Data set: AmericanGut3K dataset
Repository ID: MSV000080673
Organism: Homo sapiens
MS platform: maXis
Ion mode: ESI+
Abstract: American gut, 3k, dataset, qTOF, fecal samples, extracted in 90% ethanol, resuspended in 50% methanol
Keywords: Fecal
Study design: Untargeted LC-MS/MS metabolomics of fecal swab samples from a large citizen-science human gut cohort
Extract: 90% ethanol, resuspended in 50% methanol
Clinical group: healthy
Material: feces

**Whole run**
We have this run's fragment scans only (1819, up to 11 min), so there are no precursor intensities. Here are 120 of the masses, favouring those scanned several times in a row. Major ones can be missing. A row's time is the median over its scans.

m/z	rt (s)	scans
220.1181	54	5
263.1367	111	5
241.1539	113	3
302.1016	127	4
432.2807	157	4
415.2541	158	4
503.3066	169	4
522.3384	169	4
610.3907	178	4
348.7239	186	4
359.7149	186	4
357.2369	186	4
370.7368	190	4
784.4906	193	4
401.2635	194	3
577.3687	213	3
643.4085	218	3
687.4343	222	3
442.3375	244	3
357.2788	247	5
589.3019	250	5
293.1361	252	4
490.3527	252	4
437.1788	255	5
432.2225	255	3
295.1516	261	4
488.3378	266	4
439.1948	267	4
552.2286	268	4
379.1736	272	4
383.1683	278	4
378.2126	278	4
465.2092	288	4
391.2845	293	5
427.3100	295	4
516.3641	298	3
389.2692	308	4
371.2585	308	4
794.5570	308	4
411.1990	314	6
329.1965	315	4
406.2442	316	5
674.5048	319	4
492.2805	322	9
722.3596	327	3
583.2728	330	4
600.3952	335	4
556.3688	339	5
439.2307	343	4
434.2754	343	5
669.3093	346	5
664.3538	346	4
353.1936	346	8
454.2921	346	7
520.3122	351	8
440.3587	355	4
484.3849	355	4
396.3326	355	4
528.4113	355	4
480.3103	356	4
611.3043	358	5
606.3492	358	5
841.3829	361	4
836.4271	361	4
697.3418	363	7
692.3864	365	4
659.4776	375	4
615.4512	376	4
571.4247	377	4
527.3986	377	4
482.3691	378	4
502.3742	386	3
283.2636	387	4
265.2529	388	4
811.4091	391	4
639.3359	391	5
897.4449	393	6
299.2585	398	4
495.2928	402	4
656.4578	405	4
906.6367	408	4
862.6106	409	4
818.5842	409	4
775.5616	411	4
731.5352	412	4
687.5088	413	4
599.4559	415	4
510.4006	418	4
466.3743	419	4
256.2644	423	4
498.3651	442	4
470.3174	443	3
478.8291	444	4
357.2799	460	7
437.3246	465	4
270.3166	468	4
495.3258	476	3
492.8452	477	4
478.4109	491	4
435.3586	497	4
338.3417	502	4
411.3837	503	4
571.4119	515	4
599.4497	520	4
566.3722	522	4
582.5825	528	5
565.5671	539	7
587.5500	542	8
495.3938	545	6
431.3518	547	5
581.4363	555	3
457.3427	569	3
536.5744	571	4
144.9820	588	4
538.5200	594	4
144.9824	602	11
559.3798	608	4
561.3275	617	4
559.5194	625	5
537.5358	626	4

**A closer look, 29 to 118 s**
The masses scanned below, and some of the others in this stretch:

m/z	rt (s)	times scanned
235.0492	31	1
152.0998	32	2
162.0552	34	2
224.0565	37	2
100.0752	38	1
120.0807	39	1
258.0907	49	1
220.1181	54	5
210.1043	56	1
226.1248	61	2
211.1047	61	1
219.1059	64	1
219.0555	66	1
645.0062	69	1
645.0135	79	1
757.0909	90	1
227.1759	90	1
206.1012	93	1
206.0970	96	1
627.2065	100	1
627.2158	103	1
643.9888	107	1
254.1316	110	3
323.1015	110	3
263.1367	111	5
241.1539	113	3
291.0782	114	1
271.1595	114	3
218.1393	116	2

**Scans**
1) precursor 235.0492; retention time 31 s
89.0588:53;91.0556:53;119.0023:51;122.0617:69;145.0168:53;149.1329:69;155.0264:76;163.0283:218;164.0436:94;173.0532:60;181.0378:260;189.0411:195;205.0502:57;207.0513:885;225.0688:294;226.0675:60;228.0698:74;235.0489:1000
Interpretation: Reads as metal adduct ion. (p = 0.86)

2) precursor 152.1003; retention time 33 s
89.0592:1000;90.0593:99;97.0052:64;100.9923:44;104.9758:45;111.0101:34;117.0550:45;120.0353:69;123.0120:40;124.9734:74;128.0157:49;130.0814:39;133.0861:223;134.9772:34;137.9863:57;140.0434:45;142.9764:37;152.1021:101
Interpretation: No formula scored well. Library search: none.

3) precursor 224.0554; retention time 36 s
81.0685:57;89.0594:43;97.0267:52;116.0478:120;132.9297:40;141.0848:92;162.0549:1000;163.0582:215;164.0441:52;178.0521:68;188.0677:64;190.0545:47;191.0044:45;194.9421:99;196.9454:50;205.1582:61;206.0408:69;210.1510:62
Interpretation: Likely formula C10H9NO5 ([M+H]+, ion C10H10NO5+). (p = 0.83).
Fragment ions: m/z 162.0549 C9H8NO2+

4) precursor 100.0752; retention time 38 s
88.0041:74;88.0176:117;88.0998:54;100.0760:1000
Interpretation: Ion formula probably C5H10NO+.

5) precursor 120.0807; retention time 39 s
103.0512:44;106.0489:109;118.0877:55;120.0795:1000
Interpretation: Ion formula probably C8H10N+.

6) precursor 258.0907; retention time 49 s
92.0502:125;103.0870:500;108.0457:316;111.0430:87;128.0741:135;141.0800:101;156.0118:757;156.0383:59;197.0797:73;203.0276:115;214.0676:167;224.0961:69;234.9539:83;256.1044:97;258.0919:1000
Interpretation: Small ions: 103.0870 C4H11N2O+, 92.0502 C6H6N+. No formula scored well. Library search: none.

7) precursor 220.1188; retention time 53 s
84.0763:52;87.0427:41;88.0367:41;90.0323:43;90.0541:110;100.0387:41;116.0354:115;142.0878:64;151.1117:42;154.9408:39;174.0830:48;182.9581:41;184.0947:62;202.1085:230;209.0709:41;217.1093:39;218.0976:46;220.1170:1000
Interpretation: The ion is C9H18NO5+. This scan alone may not settle the call.

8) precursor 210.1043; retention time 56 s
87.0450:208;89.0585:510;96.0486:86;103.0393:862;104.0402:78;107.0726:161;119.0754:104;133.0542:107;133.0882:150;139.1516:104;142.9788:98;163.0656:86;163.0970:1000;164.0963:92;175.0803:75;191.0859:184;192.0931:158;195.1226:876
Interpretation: Mass differences fit H2O to 192.0931. No formula scored well. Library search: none.

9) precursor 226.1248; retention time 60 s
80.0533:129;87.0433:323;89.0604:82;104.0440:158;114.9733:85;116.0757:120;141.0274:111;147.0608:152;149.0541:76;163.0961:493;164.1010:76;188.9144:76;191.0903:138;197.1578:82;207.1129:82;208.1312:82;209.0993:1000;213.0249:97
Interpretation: No formula scored well. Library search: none.

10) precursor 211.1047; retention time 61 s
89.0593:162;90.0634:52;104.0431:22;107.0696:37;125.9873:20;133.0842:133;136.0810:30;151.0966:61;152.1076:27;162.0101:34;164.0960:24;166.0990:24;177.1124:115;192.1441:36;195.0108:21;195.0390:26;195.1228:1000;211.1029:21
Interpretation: The ion is C8H16N2NaO3+. Another ion of the same compound would help confirm this. Much of the strong signal is not assigned to this ion.

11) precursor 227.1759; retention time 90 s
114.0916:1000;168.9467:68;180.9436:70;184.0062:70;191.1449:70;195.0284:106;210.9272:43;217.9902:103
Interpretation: Ion formula probably C12H23N2O2+. (p = 0.73).
Fragment ions: m/z 114.0916 C6H12NO+

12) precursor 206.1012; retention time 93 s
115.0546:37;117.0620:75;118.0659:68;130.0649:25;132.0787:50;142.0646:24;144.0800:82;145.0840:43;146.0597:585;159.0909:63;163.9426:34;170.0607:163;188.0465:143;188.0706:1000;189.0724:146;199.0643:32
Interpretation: Small ions: 118.0659 C8H8N+. No formula scored well. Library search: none.

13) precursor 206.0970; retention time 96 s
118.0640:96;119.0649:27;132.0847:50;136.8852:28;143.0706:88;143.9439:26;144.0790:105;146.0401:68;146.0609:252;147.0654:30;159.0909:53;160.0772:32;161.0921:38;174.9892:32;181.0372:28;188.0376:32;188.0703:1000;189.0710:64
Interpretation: No formula scored well. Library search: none.

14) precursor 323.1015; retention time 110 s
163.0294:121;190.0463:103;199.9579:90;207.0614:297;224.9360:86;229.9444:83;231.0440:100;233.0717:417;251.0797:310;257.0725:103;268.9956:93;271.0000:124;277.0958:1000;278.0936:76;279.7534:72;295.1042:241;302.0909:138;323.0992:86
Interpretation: Likely formula C18H14N2O4 ([M+H]+, ion C18H15N2O4+). This scan alone may not settle the call. (p = 0.77).
Fragment ions: m/z 233.0717 C15H9N2O+ | m/z 251.0797 C15H11N2O2+ | m/z 277.0958 C17H13N2O2+ | m/z 323.0992 C18H15N2O4+ precursor

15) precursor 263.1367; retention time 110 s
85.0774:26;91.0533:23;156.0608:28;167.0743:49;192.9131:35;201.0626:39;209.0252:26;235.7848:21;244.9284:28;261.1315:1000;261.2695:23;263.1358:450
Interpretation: Ion formula probably C12H20N2NaO3+. Another ion of the same compound would help confirm this.

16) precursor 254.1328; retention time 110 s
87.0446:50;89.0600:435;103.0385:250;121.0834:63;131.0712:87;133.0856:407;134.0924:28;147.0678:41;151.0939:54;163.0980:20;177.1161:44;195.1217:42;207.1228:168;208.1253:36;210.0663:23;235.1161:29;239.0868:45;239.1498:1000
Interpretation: Small ions: 103.0385 C4H7O3+. No formula scored well. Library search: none.

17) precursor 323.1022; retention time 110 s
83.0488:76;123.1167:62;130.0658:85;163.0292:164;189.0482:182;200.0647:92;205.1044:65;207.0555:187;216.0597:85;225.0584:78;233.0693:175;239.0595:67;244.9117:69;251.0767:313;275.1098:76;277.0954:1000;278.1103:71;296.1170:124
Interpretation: Ion formula probably C18H15N2O4+. (p = 0.60).
Fragment ions: m/z 83.0488 C5H7O+ | m/z 130.0658 C9H8N+ | m/z 207.0555 C13H7N2O+ | m/z 233.0693 C15H9N2O+ | m/z 277.0954 C17H13N2O2+

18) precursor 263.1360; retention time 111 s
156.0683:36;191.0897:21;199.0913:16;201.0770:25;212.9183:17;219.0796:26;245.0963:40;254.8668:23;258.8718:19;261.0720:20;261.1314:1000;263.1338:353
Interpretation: Ion formula probably C12H20N2NaO3+. Another ion of the same compound would help confirm this.

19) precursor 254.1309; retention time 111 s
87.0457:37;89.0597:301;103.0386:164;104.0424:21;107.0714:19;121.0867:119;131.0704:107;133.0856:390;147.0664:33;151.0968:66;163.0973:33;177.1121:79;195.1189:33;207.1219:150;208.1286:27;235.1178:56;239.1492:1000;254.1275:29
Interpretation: No formula scored well. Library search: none.

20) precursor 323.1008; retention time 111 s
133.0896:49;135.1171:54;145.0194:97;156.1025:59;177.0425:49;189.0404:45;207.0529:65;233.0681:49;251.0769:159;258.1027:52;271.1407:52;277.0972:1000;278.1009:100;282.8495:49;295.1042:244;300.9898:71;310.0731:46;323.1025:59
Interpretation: Likely formula C18H14N2O4 ([M+H]+, ion C18H15N2O4+). This scan alone may not settle the call. (p = 0.77).
Fragment ions: m/z 277.0972 C17H13N2O2+ | m/z 323.1025 C18H15N2O4+ precursor

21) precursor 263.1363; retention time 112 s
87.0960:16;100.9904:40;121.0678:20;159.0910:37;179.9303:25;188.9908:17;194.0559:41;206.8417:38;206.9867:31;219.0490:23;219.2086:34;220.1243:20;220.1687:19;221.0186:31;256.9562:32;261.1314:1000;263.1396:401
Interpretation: Ion formula probably C12H20N2NaO3+. Another ion of the same compound would help confirm this.

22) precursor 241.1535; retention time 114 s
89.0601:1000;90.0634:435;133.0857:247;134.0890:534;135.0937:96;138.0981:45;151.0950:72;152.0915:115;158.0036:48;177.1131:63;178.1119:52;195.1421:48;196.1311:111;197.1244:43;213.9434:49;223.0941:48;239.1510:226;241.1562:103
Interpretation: Ion formula probably C12H21N2O3+. This scan alone may not settle the call.

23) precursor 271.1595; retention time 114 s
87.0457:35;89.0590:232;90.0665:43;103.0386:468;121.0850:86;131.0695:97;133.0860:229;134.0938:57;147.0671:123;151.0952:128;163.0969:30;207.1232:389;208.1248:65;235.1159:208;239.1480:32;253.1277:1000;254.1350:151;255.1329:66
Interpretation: No formula scored well. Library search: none.

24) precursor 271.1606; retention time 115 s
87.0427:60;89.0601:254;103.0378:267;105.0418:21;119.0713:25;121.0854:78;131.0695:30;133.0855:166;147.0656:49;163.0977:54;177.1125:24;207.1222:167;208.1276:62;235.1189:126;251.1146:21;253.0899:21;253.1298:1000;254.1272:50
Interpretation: Small ions: 121.0854 C5H13O3+, 103.0378 C4H7O3+. No formula scored well. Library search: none.

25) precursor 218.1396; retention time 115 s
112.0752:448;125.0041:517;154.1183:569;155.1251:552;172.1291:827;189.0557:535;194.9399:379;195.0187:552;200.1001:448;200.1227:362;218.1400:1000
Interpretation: Ion formula probably C10H20NO4+.

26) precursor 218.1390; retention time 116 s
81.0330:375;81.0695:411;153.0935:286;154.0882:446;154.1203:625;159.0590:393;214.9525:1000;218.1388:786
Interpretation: The ion is C10H20NO4+. This scan alone may not settle the call.

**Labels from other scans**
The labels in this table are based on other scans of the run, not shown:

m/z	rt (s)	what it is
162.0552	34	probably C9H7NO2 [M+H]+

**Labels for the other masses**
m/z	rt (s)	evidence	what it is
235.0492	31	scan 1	probably a metal adduct ion
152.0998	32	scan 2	unlabelled
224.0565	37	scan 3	probably C10H9NO5 [M+H]+
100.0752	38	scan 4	tentatively C5H10NO+
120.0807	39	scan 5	tentatively C8H10N+
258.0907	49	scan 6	unlabelled
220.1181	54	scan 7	probably C9H18NO5+
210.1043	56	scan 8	unlabelled
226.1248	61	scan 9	unlabelled
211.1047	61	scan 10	probably C8H16N2NaO3+ (the spectrum may be mixed)
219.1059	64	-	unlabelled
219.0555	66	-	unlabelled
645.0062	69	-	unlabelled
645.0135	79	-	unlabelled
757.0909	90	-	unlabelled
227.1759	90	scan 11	tentatively C12H23N2O2+
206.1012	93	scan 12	unlabelled
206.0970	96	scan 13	unlabelled
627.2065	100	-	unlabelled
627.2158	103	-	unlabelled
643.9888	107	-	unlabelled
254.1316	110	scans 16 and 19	unlabelled
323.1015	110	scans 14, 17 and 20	probably C18H14N2O4 [M+H]+
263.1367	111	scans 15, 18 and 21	tentatively C12H20N2NaO3+
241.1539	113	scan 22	tentatively C12H21N2O3+
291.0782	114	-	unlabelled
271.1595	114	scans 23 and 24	unlabelled
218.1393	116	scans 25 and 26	tentatively C10H20NO4+